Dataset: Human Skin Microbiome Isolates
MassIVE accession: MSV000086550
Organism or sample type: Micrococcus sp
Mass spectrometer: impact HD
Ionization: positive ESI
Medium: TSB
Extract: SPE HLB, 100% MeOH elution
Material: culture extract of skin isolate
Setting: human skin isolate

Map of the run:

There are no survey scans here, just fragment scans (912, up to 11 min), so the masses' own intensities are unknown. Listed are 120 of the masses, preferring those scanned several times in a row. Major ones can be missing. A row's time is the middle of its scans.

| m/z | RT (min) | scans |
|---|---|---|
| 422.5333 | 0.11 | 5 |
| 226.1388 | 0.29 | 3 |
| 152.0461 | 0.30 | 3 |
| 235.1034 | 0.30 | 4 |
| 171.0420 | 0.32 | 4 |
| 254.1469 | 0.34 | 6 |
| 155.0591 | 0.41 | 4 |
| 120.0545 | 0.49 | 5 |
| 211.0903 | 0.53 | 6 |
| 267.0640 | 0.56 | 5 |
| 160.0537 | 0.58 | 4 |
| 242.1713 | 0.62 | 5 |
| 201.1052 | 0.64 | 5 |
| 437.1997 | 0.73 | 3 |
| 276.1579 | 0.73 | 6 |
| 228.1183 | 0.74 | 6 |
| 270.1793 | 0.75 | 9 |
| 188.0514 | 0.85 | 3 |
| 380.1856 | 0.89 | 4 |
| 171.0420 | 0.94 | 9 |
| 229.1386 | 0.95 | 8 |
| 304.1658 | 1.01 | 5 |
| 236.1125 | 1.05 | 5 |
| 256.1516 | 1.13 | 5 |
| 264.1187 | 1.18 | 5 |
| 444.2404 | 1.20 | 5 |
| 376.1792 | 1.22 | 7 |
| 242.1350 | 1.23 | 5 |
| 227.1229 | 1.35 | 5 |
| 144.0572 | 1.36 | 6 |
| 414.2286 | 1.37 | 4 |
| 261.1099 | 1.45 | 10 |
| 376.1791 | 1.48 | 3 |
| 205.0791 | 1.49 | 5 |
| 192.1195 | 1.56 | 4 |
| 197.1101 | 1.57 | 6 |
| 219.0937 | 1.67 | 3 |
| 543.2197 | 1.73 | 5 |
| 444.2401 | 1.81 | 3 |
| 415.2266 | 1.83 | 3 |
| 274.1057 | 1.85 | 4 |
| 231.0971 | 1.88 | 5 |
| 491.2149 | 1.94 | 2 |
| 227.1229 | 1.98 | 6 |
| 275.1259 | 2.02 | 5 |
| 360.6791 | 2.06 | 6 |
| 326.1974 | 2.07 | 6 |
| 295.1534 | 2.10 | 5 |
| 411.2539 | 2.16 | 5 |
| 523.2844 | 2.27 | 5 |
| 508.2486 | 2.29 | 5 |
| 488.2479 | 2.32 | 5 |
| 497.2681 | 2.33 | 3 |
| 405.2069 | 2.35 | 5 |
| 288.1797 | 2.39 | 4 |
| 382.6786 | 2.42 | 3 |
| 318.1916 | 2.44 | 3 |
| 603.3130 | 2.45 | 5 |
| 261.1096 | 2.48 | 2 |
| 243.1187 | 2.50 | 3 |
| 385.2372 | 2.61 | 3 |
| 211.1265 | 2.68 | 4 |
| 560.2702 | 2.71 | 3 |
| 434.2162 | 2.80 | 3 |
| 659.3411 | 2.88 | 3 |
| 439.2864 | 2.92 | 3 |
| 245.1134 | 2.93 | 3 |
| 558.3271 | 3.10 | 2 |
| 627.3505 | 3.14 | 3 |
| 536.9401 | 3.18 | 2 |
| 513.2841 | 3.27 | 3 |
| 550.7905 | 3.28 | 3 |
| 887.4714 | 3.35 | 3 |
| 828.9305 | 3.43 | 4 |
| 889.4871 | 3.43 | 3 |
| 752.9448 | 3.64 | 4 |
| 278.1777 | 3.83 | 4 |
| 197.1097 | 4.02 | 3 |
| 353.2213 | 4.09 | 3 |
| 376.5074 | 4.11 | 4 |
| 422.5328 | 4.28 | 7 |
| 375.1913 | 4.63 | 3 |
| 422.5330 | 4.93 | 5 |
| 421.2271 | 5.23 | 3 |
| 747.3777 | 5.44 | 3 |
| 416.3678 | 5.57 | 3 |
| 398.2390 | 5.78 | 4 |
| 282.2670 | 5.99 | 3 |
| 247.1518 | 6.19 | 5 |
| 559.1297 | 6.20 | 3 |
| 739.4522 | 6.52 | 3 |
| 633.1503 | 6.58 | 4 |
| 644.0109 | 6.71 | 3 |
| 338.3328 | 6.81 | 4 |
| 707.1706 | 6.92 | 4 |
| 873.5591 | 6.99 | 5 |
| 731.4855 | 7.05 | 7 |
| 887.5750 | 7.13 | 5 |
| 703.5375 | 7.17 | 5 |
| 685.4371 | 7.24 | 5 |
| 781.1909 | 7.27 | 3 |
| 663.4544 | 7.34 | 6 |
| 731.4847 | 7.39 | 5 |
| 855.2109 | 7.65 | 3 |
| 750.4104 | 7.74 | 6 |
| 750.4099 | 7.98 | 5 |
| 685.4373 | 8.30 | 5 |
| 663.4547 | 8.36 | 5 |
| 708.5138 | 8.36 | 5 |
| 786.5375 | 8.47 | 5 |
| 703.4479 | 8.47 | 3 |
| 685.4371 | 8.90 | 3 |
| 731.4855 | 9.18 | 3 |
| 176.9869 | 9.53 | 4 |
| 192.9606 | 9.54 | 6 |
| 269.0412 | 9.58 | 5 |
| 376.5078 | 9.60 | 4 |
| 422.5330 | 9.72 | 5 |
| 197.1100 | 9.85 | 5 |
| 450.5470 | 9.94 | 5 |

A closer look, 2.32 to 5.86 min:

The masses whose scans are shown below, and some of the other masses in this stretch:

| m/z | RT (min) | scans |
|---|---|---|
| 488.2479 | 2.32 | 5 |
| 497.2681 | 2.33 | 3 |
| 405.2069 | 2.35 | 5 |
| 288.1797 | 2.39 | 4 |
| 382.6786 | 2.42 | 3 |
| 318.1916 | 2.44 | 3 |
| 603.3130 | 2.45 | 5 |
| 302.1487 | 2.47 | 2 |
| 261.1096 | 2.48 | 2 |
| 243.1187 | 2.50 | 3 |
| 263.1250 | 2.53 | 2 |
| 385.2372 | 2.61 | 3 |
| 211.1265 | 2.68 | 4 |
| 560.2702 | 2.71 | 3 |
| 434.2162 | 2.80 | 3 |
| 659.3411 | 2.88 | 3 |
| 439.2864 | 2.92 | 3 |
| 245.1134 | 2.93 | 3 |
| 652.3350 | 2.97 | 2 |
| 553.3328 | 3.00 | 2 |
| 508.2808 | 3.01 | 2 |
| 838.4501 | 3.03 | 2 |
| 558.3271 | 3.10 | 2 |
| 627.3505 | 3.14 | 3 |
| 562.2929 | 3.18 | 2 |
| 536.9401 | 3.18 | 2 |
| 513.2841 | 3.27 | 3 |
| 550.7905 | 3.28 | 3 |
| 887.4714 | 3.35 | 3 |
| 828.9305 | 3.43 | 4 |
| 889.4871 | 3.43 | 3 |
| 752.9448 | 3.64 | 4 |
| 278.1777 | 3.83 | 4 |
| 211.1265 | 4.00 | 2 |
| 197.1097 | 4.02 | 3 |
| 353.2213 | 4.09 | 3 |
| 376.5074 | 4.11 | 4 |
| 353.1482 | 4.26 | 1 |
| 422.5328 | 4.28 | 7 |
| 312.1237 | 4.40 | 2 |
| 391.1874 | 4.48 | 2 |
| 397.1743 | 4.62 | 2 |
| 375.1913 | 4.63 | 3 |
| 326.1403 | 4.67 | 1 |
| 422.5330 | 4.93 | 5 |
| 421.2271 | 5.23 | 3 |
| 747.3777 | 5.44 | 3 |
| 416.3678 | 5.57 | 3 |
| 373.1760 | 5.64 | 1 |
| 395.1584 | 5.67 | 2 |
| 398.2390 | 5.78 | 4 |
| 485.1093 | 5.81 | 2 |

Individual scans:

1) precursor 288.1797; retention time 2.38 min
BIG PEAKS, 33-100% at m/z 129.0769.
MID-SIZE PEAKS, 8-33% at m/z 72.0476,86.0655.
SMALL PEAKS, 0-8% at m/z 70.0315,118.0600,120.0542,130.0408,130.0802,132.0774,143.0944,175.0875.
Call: Reads as magnesium adduct ion (MgC13H28O5+).

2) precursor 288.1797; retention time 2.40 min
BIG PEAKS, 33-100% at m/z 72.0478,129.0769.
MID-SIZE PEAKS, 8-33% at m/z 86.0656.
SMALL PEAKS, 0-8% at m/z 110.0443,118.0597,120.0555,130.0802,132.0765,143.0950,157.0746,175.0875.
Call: Reads as magnesium adduct ion (MgC13H28O5+).

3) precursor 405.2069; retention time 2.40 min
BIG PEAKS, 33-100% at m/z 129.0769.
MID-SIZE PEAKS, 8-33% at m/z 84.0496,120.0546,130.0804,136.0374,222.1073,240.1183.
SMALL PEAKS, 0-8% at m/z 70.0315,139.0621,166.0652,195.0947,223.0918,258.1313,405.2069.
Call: Reads as magnesium adduct ion (MgC14H34N2O8Na+).

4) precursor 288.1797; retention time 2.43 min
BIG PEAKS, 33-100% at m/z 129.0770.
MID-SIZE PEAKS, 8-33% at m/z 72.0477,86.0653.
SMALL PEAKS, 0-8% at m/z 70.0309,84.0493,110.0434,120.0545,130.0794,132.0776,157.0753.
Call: Reads as magnesium adduct ion (MgC13H28O5+).

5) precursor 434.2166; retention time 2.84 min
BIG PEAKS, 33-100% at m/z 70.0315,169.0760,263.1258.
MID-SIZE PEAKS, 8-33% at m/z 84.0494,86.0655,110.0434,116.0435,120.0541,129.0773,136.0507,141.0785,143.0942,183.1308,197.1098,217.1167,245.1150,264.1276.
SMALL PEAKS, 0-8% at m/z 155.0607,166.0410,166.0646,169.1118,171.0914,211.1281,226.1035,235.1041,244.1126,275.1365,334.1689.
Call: By mass alone: 171.0914 C11H11N2+, 155.0607 C10H7N2+.

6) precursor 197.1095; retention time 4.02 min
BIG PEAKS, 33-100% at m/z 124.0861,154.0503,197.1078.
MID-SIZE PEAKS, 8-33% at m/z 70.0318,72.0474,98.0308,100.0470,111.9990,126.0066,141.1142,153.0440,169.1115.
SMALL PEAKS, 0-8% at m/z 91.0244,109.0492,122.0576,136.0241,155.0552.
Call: Not annotated.

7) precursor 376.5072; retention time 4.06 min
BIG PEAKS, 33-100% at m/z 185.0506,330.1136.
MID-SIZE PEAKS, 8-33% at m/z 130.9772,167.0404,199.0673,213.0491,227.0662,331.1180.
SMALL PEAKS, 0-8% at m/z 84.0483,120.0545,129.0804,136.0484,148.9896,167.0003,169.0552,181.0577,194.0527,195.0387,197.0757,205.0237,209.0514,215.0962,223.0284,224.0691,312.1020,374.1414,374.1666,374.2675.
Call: Reads as inorganic or metal-containing ion. A better scan would help confirm this.

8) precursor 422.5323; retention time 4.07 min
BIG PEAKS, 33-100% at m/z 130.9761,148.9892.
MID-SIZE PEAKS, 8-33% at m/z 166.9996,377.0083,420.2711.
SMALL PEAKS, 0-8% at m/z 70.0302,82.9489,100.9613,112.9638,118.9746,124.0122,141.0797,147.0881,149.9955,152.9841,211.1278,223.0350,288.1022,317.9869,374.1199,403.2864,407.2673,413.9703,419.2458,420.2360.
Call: Reads as inorganic or metal-containing ion.

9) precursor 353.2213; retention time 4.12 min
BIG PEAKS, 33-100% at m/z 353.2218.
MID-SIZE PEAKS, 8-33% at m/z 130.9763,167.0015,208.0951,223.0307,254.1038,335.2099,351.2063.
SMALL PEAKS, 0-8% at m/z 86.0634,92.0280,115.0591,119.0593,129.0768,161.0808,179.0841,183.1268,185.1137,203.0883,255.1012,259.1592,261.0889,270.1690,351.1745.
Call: Losses from the precursor: H2O to 335.2099. By mass alone: 161.0808 C7H13O4+.

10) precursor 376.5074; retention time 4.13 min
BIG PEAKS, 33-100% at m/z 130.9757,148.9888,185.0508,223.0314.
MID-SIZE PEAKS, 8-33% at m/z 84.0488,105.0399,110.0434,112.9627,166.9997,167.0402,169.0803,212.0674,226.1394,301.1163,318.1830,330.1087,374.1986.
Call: Reads as inorganic or metal-containing ion. A better scan would help confirm this.

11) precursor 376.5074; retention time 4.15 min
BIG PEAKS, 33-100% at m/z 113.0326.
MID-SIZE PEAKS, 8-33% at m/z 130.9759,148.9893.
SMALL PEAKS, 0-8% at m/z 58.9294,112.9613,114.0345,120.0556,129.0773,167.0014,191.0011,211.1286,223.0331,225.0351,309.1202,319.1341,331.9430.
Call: Reads as inorganic or metal-containing ion. A better scan would help confirm this.

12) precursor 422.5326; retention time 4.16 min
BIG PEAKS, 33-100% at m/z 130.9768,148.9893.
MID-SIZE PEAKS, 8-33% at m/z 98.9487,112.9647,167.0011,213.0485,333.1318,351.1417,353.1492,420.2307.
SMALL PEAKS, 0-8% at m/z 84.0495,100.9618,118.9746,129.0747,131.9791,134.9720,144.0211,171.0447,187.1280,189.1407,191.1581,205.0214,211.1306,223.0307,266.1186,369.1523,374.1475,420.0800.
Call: Reads as inorganic or metal-containing ion. A better scan would help confirm this.

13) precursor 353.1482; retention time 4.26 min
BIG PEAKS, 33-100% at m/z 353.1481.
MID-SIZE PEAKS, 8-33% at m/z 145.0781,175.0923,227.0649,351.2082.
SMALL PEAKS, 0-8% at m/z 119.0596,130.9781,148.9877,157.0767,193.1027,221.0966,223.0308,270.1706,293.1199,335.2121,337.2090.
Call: Ion formula probably C18H22N2NaO4+. A better scan would help confirm this.

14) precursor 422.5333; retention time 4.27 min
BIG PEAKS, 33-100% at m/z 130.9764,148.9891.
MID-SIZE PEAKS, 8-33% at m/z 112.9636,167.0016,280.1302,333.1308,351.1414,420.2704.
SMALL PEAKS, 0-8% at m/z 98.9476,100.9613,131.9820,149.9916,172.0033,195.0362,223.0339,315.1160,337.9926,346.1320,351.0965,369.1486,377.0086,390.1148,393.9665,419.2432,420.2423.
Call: Reads as inorganic or metal-containing ion. A better scan would help confirm this.

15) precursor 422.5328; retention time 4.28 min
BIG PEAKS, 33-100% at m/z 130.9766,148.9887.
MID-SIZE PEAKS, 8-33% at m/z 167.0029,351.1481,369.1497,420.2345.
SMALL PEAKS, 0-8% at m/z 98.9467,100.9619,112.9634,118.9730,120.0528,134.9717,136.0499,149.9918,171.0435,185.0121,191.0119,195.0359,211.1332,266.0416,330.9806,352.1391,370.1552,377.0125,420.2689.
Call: Reads as inorganic or metal-containing ion.

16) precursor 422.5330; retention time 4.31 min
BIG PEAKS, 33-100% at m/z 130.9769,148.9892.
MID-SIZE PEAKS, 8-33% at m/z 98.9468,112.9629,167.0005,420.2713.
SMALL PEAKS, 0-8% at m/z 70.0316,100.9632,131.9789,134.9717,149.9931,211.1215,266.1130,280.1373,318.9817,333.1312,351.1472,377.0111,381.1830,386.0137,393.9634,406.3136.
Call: Reads as inorganic or metal-containing ion.

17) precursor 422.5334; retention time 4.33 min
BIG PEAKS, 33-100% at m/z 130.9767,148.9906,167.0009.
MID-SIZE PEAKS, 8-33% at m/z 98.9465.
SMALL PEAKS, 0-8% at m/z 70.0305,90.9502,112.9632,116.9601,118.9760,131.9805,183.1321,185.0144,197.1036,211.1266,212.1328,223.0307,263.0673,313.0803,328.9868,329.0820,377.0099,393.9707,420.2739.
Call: Reads as inorganic or metal-containing ion.

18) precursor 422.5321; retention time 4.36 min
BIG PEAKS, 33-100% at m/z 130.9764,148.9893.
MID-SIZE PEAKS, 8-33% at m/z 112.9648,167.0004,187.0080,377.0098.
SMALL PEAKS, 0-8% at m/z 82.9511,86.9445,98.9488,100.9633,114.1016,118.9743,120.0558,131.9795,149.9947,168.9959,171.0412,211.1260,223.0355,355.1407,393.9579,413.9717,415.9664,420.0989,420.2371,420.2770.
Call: Reads as inorganic or metal-containing ion.

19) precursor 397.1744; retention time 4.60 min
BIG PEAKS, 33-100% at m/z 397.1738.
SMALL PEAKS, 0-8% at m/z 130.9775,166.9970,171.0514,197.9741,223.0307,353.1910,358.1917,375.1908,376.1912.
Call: Ion formula probably C20H26N2NaO5+. A better scan would help confirm this.

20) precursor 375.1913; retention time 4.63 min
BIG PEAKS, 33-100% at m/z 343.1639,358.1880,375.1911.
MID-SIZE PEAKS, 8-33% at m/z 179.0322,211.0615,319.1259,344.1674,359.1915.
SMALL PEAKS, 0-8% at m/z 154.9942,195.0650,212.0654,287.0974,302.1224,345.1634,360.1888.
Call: Ion formula probably C20H27N2O5+. Another ion of the same compound would help confirm this.

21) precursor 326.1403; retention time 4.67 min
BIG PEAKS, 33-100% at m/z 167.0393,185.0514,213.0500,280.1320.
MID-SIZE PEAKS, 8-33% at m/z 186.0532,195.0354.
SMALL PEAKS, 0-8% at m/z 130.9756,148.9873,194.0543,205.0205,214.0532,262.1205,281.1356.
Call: Ion formula probably C19H20NO4+. Much of the strong signal is not assigned to this ion.

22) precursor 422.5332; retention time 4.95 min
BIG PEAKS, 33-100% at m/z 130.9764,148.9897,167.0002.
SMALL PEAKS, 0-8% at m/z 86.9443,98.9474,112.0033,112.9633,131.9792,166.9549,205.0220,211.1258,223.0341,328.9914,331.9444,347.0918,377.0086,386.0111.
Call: Reads as inorganic or metal-containing ion.

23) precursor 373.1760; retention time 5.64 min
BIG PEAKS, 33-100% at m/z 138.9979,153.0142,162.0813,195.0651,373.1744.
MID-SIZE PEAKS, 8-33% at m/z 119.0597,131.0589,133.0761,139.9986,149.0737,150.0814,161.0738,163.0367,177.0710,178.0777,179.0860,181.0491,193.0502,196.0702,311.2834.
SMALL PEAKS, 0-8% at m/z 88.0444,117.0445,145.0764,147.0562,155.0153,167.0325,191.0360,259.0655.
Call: Ion formula probably C20H25N2O5+. Another ion of the same compound would help confirm this.

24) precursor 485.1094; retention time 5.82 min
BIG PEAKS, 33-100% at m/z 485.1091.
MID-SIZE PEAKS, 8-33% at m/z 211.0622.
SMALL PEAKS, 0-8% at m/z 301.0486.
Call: Reads as siloxane background ion. A better scan would help confirm this.

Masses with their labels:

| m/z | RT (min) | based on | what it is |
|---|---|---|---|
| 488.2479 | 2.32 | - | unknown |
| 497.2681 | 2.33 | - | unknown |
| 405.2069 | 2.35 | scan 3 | probably a magnesium adduct ion |
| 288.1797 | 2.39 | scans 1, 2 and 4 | probably a magnesium adduct ion |
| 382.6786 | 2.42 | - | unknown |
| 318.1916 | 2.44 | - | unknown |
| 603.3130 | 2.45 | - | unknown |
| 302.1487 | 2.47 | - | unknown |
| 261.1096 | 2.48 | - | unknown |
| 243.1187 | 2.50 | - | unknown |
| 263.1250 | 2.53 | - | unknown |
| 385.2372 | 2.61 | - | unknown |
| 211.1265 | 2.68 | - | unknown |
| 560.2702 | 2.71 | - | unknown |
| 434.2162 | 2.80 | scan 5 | unknown |
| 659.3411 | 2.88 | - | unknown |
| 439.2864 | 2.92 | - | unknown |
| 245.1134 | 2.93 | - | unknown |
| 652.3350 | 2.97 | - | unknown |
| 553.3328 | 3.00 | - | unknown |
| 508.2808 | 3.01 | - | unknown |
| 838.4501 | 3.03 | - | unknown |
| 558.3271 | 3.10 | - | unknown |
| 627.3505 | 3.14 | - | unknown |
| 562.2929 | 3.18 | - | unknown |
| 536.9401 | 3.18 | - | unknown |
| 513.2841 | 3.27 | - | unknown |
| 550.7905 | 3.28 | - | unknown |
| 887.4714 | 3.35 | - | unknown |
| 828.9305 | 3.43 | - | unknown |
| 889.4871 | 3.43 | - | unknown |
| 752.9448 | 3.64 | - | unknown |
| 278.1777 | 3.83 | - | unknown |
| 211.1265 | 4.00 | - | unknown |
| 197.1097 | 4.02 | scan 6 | unknown |
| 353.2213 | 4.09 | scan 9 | unknown |
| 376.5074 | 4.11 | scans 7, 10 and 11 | probably an inorganic or metal-containing ion |
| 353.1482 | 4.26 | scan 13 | tentatively C18H22N2NaO4+ |
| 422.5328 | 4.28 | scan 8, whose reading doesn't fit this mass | unknown |
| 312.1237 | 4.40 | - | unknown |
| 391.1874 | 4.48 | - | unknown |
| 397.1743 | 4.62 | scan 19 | tentatively C20H26N2NaO5+ |
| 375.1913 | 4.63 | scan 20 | tentatively C20H27N2O5+ |
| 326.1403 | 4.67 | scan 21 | tentatively C19H20NO4+ (the spectrum may be mixed) |
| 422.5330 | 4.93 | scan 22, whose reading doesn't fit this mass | unknown |
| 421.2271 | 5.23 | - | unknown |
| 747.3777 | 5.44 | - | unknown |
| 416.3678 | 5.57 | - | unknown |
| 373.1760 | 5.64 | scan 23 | tentatively C20H25N2O5+ |
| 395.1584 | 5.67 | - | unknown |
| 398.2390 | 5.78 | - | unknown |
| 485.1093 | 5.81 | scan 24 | probably a siloxane background ion |